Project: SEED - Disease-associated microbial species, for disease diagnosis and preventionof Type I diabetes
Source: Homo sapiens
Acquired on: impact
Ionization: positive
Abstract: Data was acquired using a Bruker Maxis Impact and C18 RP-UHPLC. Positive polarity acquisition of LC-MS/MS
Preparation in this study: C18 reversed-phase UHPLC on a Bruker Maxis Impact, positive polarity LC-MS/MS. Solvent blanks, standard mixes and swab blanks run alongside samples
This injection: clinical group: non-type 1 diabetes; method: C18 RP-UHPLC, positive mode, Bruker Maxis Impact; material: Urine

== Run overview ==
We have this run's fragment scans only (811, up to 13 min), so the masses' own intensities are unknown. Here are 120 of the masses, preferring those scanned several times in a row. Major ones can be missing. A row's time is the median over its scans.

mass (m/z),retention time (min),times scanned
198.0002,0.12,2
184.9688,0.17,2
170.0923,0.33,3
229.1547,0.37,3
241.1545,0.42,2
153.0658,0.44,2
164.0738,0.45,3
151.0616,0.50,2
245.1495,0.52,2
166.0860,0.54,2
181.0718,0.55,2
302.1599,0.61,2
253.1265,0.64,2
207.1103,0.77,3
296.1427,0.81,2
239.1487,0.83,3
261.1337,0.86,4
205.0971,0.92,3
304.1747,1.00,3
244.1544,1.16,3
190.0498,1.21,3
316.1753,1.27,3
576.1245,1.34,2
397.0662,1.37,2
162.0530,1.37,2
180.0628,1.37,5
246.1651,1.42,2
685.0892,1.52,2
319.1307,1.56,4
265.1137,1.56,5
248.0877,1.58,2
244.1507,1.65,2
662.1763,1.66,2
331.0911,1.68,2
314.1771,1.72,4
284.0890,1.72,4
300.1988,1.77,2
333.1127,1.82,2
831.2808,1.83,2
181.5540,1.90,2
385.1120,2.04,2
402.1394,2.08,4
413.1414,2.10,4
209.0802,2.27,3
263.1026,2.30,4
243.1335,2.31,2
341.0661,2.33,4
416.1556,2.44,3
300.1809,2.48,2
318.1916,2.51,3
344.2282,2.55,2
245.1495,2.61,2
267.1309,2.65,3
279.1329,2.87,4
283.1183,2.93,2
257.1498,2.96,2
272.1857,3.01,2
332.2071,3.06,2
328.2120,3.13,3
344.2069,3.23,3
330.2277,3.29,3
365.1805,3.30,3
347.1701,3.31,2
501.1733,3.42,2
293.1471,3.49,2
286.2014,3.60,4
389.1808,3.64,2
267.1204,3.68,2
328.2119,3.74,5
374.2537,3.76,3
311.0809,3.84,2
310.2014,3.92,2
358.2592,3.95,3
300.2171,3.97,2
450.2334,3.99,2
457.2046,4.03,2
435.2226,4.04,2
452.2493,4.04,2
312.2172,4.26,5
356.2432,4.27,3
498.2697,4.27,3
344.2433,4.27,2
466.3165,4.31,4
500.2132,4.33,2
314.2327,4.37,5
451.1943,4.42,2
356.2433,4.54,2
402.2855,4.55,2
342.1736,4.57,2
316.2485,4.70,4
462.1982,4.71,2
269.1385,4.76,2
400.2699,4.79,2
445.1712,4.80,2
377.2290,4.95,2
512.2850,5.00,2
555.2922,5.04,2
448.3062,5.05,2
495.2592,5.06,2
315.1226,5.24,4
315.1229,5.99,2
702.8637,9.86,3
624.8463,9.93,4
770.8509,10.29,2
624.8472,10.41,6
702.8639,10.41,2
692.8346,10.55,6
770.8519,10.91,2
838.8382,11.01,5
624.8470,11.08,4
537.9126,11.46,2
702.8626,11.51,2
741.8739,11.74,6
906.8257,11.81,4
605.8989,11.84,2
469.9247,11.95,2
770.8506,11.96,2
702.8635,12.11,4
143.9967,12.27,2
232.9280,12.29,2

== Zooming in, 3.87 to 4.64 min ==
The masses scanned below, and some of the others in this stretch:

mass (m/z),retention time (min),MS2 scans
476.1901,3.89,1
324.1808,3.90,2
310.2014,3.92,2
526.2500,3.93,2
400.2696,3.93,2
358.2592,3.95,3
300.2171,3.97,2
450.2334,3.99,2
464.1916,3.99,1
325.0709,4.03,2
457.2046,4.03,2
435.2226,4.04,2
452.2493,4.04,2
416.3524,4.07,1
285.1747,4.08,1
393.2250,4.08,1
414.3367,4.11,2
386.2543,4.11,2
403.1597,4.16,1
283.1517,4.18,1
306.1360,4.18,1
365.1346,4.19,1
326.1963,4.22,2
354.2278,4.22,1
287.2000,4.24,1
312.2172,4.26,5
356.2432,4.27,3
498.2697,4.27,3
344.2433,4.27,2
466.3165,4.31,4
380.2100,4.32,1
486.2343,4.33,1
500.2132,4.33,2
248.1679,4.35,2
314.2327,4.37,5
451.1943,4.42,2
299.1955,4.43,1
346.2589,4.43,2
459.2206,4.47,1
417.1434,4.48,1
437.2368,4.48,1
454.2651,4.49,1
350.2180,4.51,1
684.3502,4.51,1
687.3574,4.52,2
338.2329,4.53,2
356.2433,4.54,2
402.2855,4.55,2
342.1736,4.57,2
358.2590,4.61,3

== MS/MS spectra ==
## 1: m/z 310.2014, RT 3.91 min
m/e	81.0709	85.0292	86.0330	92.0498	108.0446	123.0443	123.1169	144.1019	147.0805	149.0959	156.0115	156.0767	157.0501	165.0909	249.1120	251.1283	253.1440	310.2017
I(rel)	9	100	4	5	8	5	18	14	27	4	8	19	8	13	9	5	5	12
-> [M+H]+ of CAR 10:3, C17H27NO4 (rule-based lipid annotation). The chain is known only by its carbons and double bonds.
Peak assignments:
  81.0709: C6H9+
  85.0292: C4H5O2+
  92.0498: C6H6N+
  108.0446: C6H6NO+
  123.0443: C7H7O2+ loss of C10H21NO2
  123.1169: C9H15+ loss of C8H13NO4
  144.1019: C7H14NO2+ loss of C10H14O2
  147.0805: C10H11O+ loss of C7H17NO3
  149.0959: C10H13O+ loss of C7H15NO3
  157.0501: C7H9O4+ loss of C10H19N
  165.0909: C10H13O2+ loss of C7H15NO2
  251.1283: C14H19O4+ loss of C3H9N
  253.1440: C14H21O4+ loss of C3H7N
  310.2017: C17H28NO4+ (precursor)

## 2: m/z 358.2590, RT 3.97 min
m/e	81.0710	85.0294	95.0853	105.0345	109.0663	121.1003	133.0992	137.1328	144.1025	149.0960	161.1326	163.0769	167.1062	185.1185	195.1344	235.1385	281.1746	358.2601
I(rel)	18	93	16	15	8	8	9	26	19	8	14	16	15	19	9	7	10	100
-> Level 3: CAR 12:1;O | C19H35NO5 | [M+H]+. The places of the oxygens and of any double bond are not determined.
Peak assignments:
  85.0294: C4H5O2+
  95.0853: C7H11+
  105.0345: C7H5O+
  121.1003: C9H13+
  137.1328: C10H17+
  144.1025: C7H14NO2+
  149.0960: C10H13O+
  161.1326: C12H17+
  167.1062: C10H15O2+ loss of C9H21NO3
  281.1746: C16H25O4+
  358.2601: C19H36NO5+ (precursor)

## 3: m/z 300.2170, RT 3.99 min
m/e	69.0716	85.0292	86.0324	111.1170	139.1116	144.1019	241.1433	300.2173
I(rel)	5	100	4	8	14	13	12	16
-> [M+H]+ of CAR 9:1, C16H29NO4 (rule-based lipid annotation).
Peak assignments:
  85.0292: C4H5O2+
  111.1170: C8H15+ loss of C8H15NO4
  139.1116: C9H15O+ loss of C7H15NO3
  144.1019: C7H14NO2+ loss of C9H16O2
  241.1433: C13H21O4+ loss of C3H9N
  300.2173: C16H30NO4+ (precursor)

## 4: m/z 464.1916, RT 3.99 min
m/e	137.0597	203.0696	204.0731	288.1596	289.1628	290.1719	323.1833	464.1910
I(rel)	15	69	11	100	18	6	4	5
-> Ion C23H30NO9+, likely [M+H]+ of C23H29NO9; structure open. Confidence 0.93. Class: Organooxygen compounds.
Peak assignments:
  137.0597: C8H9O2+
  203.0696: C12H11O3+
  288.1596: C17H22NO3+ loss of C6H8O6
  464.1910: C23H30NO9+ (precursor)
Structure candidates for C23H29NO9 [M+H]+, most likely first:
  COc1cc(C=CC=CC(=O)N2CCCCC2)ccc1OC1OC(C(=O)O)C(O)C(O)C1O (in silico) 20%
  not listed 80%

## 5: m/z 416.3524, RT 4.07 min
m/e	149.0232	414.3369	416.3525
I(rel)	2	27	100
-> Composition C27H46NO2+; not identified further.

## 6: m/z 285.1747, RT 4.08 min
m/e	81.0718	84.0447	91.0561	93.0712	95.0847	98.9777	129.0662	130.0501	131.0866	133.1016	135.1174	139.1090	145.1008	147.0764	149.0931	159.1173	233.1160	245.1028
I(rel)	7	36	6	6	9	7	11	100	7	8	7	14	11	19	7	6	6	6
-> Small ions: 135.1174 C10H15+, 133.1016 C10H13+, 84.0447 C4H6NO+. No confident formula. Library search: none.

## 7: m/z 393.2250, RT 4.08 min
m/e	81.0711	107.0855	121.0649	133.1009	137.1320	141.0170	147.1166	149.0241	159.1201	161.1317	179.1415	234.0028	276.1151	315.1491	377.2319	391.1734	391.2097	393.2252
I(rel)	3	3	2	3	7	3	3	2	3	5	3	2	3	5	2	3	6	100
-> Tentative composition C20H34NaO6+.

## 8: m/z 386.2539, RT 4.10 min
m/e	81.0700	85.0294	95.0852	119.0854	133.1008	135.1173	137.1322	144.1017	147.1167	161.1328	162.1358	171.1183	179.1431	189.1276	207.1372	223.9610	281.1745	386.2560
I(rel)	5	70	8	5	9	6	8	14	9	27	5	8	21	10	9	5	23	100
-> acylcarnitine; CAR 13:2;O2; C20H35NO6; [M+H]+.
Peak assignments:
  81.0700: C6H9+
  85.0294: C4H5O2+
  95.0852: C7H11+
  119.0854: C9H11+
  133.1008: C10H13+
  135.1173: C10H15+
  137.1322: C10H17+
  144.1017: C7H14NO2+
  147.1167: C11H15+
  161.1328: C12H17+
  179.1431: C12H19O+
  189.1276: C13H17O+
  207.1372: C13H19O2+ loss of C7H17NO4
  281.1745: C16H25O4+ loss of C4H11NO2
  386.2560: C20H36NO6+ (precursor)

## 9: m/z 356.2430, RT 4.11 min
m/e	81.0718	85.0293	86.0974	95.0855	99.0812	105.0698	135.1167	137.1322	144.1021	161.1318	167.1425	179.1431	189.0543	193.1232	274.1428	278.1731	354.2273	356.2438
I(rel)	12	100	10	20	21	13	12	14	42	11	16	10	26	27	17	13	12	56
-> [M+H]+ of CAR 12:2;O, C19H33NO5 (rule-based lipid annotation).
Peak assignments:
  85.0293: C4H5O2+
  86.0974: C5H12N+
  95.0855: C7H11+
  99.0812: C6H11O+
  105.0698: C8H9+
  135.1167: C10H15+
  137.1322: C10H17+
  144.1021: C7H14NO2+
  161.1318: C12H17+ loss of C7H17NO5
  167.1425: C11H19O+ loss of C8H15NO4
  179.1431: C12H19O+ loss of C7H15NO4
  189.0543: C11H9O3+
  193.1232: C12H17O2+ loss of C7H17NO3
  356.2438: C19H34NO5+ (precursor)

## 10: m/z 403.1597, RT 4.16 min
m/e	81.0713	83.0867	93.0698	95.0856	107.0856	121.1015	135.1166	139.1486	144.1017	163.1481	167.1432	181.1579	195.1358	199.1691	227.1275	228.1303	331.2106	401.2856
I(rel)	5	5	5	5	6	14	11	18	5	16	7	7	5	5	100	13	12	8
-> Tentative composition C18H27O10+. Confidence 0.55.
Peak assignments:
  93.0698: C7H9+
  95.0856: C7H11+
  107.0856: C8H11+
  121.1015: C9H13+
  135.1166: C10H15+
  139.1486: C10H19+
  163.1481: C12H19+
  167.1432: C11H19O+
  181.1579: C12H21O+
  199.1691: C12H23O2+
  227.1275: C12H19O4+ loss of C6H8O6

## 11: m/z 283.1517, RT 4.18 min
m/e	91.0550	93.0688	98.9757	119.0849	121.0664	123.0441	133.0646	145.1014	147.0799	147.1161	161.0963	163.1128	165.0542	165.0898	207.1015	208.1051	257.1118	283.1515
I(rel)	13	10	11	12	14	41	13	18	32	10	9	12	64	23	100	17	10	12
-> Small ions: 145.1014 C11H13+. No confident formula. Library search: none.

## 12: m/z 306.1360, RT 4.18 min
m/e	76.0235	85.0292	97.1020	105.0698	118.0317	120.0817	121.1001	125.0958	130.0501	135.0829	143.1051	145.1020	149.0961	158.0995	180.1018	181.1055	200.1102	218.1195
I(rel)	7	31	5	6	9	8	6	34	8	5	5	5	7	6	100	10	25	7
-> Ion C13H24NO5S+, likely [M+H]+ of C13H23NO5S; structure open. A better scan would help confirm this. Confidence 0.76.
Peak assignments:
  85.0292: C4H5O2+
  97.1020: C7H13+
  105.0698: C8H9+
  118.0317: C4H8NOS+ loss of C9H16O4
  120.0817: C8H10N+
  125.0958: C8H13O+ loss of C5H11NO4S
  130.0501: C5H8NO3+ loss of C8H16O2S
  135.0829: C6H15OS+ loss of C7H9NO4
  145.1020: C11H13+
  149.0961: C10H13O+
  158.0995: C8H16NS+ loss of C5H8O5
  180.1018: C10H14NO2+
  200.1102: C10H18NOS+ loss of C3H6O4

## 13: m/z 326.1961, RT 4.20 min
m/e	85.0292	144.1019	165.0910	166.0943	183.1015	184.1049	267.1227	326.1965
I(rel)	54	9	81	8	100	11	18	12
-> Lipid: CAR 10:3;O (C17H27NO5, [M+H]+).
Peak assignments:
  85.0292: C4H5O2+
  144.1019: C7H14NO2+ loss of C10H14O3
  165.0910: C10H13O2+ loss of C7H15NO3
  183.1015: C10H15O3+ loss of C7H13NO2
  267.1227: C14H19O5+ loss of C3H9N
  326.1965: C17H28NO5+ (precursor)

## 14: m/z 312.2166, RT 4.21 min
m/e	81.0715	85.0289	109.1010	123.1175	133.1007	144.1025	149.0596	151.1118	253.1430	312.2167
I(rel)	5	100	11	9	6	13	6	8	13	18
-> CAR 10:2, C17H29NO4, [M+H]+; acylcarnitine by its class-specific fragments.
Peak assignments:
  85.0289: C4H5O2+
  109.1010: C8H13+
  123.1175: C9H15+ loss of C8H15NO4
  133.1007: C10H13+ loss of C7H17NO4
  144.1025: C7H14NO2+ loss of C10H16O2
  149.0596: C9H9O2+
  151.1118: C10H15O+ loss of C7H15NO3
  253.1430: C14H21O4+ loss of C3H9N
  312.2167: C17H30NO4+ (precursor)

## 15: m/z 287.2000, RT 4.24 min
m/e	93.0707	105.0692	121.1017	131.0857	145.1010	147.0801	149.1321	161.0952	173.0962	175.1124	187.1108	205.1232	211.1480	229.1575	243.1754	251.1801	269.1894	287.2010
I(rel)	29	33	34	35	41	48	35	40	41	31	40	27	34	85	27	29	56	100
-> Composition C19H27O2+; not identified further. Confidence 0.99.
Peak assignments:
  93.0707: C7H9+ loss of C12H18O2
  105.0692: C8H9+ loss of C11H18O2
  121.1017: C9H13+ loss of C10H14O2
  131.0857: C10H11+ loss of C9H16O2
  145.1010: C11H13+ loss of C8H14O2
  147.0801: C10H11O+ loss of C9H16O
  149.1321: C11H17+ loss of C8H10O2
  173.0962: C12H13O+ loss of C7H14O
  175.1124: C12H15O+ loss of C7H12O
  205.1232: C13H17O2+ loss of C6H10
  211.1480: C16H19+ loss of C3H8O2
  243.1754: C17H23O+ loss of C2H4O
  251.1801: C19H23+ loss of 2 H2O
  269.1894: C19H25O+ loss of H2O
  287.2010: C19H27O2+ (precursor)

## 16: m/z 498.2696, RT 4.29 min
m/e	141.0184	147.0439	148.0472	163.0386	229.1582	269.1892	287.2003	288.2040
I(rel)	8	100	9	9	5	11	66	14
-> Tentative composition C25H40NO9+. Confidence 0.53.
Peak assignments:
  141.0184: C6H5O4+
  147.0439: C9H7O2+
  163.0386: C9H7O3+
  229.1582: C16H21O+
  269.1892: C19H25O+
  287.2003: C19H27O2+

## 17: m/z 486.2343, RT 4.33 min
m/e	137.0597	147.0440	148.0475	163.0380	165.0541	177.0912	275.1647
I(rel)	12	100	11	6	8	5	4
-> Ion C23H36NO10+, likely [M+NH4]+ of C23H32O10; structure open. Confidence 0.90.
Peak assignments:
  137.0597: C8H9O2+
  147.0440: C9H7O2+
  165.0541: C9H9O3+
  177.0912: C11H13O2+
  275.1647: C17H23O3+

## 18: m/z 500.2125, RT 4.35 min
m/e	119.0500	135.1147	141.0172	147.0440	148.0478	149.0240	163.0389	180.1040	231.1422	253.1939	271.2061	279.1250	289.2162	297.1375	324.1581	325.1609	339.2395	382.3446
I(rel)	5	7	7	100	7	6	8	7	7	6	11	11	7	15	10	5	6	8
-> Ion C23H34NO11+, likely [M+NH4]+ of C23H30O11; structure open. Confidence 0.80.
Peak assignments:
  119.0500: C8H7O+
  147.0440: C9H7O2+
  149.0240: C8H5O3+
  163.0389: C9H7O3+
  271.2061: C19H27O+
  289.2162: C19H29O2+
  324.1581: C17H24O6+•

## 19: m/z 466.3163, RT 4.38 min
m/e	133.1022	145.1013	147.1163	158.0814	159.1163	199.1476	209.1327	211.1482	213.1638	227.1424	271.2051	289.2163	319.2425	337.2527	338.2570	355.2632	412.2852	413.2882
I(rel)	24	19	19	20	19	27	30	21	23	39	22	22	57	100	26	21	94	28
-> [M+H]+ of C26H43NO6, probably glycocholic acid, CC(CCC(=O)NCC(=O)O)C1CCC2C3C(O)CC4CC(O)CCC4(C)C3CC(O)C12C. Confidence 0.84.
Peak assignments:
  133.1022: C10H13+
  145.1013: C11H13+
  147.1163: C11H15+
  158.0814: C7H12NO3+
  159.1163: C12H15+
  199.1476: C15H19+
  209.1327: C16H17+
  211.1482: C16H19+
  213.1638: C16H21+
  227.1424: C16H19O+
  271.2051: C19H27O+ loss of C7H17NO5
  289.2163: C19H29O2+ loss of C7H15NO4
  319.2425: C24H31+
  337.2527: C24H33O+
  355.2632: C24H35O2+
  412.2852: C26H38NO3+ loss of 3 H2O
Structure candidates for C26H43NO6 [M+H]+, most likely first:
  glycocholic acid, CC(CCC(=O)NCC(=O)O)C1CCC2C3C(O)CC4CC(O)CCC4(C)C3CC(O)C12C 84%
  not listed 16%

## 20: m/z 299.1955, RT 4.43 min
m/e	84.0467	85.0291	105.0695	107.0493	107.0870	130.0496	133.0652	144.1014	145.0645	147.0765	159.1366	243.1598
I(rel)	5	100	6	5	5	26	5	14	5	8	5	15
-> Ion C15H27N2O4+, likely [M+H]+ of C15H26N2O4; structure open. A better scan would help confirm this. Confidence 0.73.
Peak assignments:
  85.0291: C4H5O2+
  105.0695: C8H9+ loss of C7H18N2O4
  107.0493: C7H7O+ loss of C8H20N2O3
  130.0496: C5H8NO3+ loss of C10H19NO
  133.0652: C9H9O+
  144.1014: C7H14NO2+ loss of C8H13NO2
  145.0645: C10H9O+
  147.0765: C5H11N2O3+ loss of C10H16O
  243.1598: C13H23O4+ loss of C2H4N2

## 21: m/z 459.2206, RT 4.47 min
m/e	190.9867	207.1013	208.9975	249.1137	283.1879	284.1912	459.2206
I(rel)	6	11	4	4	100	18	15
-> Ion C20H36NaO10+, likely [M+Na]+ of C20H36O10; structure open. A better scan would help confirm this. Confidence 0.71.
Peak assignments:
  207.1013: C12H15O3+
  283.1879: C14H28NaO4+ loss of C6H8O6
  459.2206: C20H36NaO10+ (precursor)

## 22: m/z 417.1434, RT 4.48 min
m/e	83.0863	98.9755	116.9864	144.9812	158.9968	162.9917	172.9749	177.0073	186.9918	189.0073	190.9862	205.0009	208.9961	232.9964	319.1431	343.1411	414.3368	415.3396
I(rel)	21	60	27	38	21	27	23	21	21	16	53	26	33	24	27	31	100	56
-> Reads as metal adduct ion. Confidence 0.66.

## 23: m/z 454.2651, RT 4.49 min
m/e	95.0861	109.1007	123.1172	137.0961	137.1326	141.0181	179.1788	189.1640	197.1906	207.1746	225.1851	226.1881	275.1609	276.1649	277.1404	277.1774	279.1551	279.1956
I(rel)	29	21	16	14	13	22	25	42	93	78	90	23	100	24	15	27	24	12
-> Comes out with scan 21, and together they fit one molecule, C20H36O10, as [M+Na]+ there and [M+NH4]+ here. So this ion is probably C20H40NO10+.
Peak assignments:
  95.0861: C7H11+
  109.1007: C8H13+
  123.1172: C9H15+
  137.0961: C9H13O+
  137.1326: C10H17+
  141.0181: C6H5O4+
  179.1788: C13H23+
  189.1640: C14H21+
  197.1906: C13H25O+
  207.1746: C14H23O+
  225.1851: C14H25O2+
  279.1956: C17H27O3+

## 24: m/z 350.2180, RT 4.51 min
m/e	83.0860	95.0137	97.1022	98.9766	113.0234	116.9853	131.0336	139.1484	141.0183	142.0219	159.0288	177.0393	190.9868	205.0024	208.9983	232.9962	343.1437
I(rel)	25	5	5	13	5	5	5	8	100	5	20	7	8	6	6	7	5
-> Small ions: 141.0183 C6H5O4+, 139.1484 C10H19+, 83.0860 C6H11+. No confident formula. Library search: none.

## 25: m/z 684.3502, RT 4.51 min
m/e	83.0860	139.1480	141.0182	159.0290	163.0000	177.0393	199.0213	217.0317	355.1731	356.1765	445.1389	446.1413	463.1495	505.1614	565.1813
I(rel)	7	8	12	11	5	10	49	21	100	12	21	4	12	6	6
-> Small ions: 159.0290 C6H7O5+, 141.0182 C6H5O4+, 139.1480 C10H19+, 83.0860 C6H11+. No confident formula. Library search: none.

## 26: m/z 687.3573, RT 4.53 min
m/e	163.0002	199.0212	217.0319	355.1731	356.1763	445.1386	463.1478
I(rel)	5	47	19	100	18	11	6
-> Tentative composition C32H56NaO14+. Confidence 0.86.
Peak assignments:
  163.0002: C6H4NaO4+
  199.0212: C6H8NaO6+
  217.0319: C6H10NaO7+
  355.1731: C16H28NaO7+

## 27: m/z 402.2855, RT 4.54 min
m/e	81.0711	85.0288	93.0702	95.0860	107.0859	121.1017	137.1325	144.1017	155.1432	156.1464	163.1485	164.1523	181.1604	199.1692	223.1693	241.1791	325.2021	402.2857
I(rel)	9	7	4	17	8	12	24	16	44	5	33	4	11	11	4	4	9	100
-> Ion C21H40NO6+, likely [M+H]+ of C21H39NO6; structure open. Confidence 0.90.
Peak assignments:
  85.0288: C4H5O2+
  93.0702: C7H9+
  95.0860: C7H11+
  107.0859: C8H11+
  121.1017: C9H13+
  137.1325: C10H17+
  144.1017: C7H14NO2+
  155.1432: C10H19O+
  163.1485: C12H19+
  199.1692: C12H23O2+
  223.1693: C14H23O2+ loss of C7H17NO4
  241.1791: C14H25O3+ loss of C7H15NO3
  325.2021: C18H29O5+
  402.2857: C21H40NO6+ (precursor)

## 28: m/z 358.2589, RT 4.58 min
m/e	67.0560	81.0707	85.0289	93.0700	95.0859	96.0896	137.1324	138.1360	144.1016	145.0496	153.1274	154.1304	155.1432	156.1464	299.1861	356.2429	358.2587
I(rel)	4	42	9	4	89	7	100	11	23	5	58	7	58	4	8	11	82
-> Ion C19H36NO5+, likely [M+H]+ of C19H35NO5; structure open. Confidence 0.76.
Peak assignments:
  81.0707: C6H9+
  85.0289: C4H5O2+
  93.0700: C7H9+
  95.0859: C7H11+
  137.1324: C10H17+
  144.1016: C7H14NO2+
  145.0496: C6H9O4+
  153.1274: C10H17O+
  155.1432: C10H19O+
  299.1861: C16H27O5+ loss of C3H9N
  358.2587: C19H36NO5+ (precursor)

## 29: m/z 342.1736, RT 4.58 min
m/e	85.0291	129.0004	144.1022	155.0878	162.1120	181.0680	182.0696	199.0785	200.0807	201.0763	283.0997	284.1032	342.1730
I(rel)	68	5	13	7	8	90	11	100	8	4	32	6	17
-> Mass differences fit C3H9N to 283.0997. Formula candidates: C17H28NO4S+, score 0.64. The first would be C17H27NO4S as [M+H]+. Assuming C17H28NO4S+: fragment formulas: 283.0997 C14H19O4S+, 199.0785 C10H15O2S+, 181.0680 C10H13OS+, 162.1120 C7H16NO3+, 144.1022 C7H14NO2+, 129.0004 C5H5O2S+, 85.0291 C4H5O2+. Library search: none.

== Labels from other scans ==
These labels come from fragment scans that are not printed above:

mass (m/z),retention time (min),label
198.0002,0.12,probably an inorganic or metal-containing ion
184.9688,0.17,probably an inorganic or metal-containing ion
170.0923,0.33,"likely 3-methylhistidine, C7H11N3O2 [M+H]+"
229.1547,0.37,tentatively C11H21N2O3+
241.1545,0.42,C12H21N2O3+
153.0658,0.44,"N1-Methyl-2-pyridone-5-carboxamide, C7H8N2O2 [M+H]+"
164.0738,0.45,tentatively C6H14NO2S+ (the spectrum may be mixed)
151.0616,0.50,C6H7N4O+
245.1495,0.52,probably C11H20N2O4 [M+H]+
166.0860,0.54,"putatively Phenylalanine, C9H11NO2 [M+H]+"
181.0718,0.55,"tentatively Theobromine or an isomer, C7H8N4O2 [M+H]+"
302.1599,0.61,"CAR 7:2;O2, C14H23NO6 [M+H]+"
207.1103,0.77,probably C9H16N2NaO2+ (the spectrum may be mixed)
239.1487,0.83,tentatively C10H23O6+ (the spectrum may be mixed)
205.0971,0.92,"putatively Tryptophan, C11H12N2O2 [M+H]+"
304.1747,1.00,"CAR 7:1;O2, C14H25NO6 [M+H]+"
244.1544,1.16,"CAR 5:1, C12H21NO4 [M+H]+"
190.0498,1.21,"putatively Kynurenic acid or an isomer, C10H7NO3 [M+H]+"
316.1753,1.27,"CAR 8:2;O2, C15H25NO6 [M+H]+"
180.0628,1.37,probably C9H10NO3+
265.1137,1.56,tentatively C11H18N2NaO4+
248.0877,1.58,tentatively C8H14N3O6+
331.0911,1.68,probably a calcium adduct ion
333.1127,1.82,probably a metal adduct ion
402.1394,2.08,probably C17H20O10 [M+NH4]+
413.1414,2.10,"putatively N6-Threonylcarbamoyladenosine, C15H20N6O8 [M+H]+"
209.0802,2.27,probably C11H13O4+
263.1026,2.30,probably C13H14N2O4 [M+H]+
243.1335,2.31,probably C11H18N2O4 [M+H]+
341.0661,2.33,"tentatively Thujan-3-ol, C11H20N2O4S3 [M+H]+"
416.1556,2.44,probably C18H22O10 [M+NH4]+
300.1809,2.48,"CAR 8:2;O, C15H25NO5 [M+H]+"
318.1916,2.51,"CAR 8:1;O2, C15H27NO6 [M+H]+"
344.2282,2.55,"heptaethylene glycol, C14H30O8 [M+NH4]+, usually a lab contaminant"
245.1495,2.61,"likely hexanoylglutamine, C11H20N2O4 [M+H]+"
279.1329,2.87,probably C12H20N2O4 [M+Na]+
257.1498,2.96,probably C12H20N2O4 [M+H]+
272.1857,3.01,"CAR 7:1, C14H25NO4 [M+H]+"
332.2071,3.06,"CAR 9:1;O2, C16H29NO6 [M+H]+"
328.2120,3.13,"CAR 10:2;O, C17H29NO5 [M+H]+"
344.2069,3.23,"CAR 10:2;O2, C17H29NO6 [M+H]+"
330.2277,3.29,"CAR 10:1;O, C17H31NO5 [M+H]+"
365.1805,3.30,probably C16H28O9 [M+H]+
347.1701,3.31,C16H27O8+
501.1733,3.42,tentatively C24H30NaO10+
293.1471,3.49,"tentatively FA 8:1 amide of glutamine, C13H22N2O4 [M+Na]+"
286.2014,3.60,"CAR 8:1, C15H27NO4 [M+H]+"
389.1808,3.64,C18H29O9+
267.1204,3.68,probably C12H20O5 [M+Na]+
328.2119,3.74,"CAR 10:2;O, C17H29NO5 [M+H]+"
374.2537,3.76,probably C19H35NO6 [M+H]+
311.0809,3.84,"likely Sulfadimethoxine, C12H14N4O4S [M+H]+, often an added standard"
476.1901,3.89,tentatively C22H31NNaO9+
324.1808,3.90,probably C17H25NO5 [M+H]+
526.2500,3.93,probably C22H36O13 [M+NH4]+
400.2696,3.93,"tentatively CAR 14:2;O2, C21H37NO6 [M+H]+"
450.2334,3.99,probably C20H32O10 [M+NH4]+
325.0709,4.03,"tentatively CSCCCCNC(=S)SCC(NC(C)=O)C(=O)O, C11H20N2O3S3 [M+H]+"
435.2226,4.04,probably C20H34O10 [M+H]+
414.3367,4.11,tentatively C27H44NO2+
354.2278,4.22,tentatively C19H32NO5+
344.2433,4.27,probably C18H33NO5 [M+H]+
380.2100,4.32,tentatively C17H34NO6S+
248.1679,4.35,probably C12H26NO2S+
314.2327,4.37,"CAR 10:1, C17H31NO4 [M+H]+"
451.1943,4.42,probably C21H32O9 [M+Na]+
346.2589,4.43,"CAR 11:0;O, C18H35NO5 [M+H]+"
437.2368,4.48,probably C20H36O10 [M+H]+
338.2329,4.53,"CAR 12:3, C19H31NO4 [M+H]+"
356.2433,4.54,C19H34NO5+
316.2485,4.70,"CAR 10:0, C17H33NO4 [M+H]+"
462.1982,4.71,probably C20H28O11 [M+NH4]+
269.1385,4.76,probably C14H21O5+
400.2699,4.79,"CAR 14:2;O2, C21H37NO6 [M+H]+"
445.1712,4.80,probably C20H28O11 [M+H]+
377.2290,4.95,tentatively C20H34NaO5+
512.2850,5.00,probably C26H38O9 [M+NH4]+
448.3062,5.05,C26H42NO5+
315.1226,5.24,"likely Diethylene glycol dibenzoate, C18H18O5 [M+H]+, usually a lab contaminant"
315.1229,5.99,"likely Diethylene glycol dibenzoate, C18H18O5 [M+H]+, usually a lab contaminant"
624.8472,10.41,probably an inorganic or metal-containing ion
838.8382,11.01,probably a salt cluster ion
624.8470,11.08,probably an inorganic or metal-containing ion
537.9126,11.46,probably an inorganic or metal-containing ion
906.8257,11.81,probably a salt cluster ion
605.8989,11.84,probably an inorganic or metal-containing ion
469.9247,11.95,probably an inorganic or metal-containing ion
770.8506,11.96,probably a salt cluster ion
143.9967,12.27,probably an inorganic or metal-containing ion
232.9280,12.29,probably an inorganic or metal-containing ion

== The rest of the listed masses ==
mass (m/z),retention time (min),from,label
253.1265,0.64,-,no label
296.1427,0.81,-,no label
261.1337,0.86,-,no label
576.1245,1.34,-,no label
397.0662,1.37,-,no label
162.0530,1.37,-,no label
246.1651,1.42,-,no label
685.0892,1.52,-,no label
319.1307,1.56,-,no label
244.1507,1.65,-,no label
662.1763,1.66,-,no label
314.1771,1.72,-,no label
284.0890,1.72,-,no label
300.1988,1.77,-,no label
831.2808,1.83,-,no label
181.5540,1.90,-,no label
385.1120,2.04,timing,probably [M+H]+ of the molecule that gives 402.1394 (C17H20O10)
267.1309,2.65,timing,probably [M+Na]+ of the molecule that gives 245.1495 (likely hexanoylglutamine)
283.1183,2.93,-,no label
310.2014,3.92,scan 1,"CAR 10:3, C17H27NO4 [M+H]+"
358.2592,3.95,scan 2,"CAR 12:1;O, C19H35NO5 [M+H]+"
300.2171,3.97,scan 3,"CAR 9:1, C16H29NO4 [M+H]+"
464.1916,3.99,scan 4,probably C23H29NO9 [M+H]+
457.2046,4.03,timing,probably [M+Na]+ of the molecule that gives 435.2226 (C20H34O10)
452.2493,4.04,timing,probably [M+NH4]+ of the molecule that gives 435.2226 (C20H34O10)
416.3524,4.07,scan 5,probably C27H46NO2+
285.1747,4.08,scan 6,no label
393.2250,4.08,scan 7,tentatively C20H34NaO6+
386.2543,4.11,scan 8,"CAR 13:2;O2, C20H35NO6 [M+H]+"
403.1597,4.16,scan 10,tentatively C18H27O10+
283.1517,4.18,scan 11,no label
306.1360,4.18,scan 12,probably C13H23NO5S [M+H]+
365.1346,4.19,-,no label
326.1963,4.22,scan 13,"CAR 10:3;O, C17H27NO5 [M+H]+"
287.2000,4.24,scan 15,C19H27O2+
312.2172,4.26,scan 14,"CAR 10:2, C17H29NO4 [M+H]+"
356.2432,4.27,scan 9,"CAR 12:2;O, C19H33NO5 [M+H]+"
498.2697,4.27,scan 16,tentatively C25H40NO9+
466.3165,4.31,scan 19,"likely glycocholic acid, C26H43NO6 [M+H]+"
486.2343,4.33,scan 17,probably C23H32O10 [M+NH4]+
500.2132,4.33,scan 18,probably C23H30O11 [M+NH4]+
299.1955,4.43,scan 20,probably C15H26N2O4 [M+H]+
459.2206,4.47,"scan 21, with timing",probably [M+Na]+ of the molecule that gives 454.2651 (C20H36O10)
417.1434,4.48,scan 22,probably a metal adduct ion
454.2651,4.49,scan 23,probably C20H36O10 [M+NH4]+
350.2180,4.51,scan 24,no label
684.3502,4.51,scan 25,no label
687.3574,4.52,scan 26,tentatively C32H56NaO14+
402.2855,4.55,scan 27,probably C21H39NO6 [M+H]+
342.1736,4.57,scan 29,no label
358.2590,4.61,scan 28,probably C19H35NO5 [M+H]+
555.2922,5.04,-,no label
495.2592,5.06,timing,probably [M+H]+ of the molecule that gives 512.2850 (C26H38O9)
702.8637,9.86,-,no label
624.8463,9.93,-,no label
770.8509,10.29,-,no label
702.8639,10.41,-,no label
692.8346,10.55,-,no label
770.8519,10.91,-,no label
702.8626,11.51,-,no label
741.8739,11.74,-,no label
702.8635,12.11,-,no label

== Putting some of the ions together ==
- At 2.08 min, 2 masses probably come from one molecule, C17H20O10: 402.1394 [M+NH4]+ and 385.1120 [M+H]+.
- At 2.61 min, 2 masses probably come from one molecule, likely hexanoylglutamine (C11H20N2O4): 245.1495 [M+H]+ and 267.1309 [M+Na]+.
- At 4.04 min, 3 masses probably come from one molecule, C20H34O10: 435.2226 [M+H]+, 457.2046 [M+Na]+ and 452.2493 [M+NH4]+.
- At 4.49 min, 2 masses probably come from one molecule, C20H36O10: 454.2651 [M+NH4]+ and 459.2206 [M+Na]+.
- At 5.00 min, 2 masses probably come from one molecule, C26H38O9: 512.2850 [M+NH4]+ and 495.2592 [M+H]+.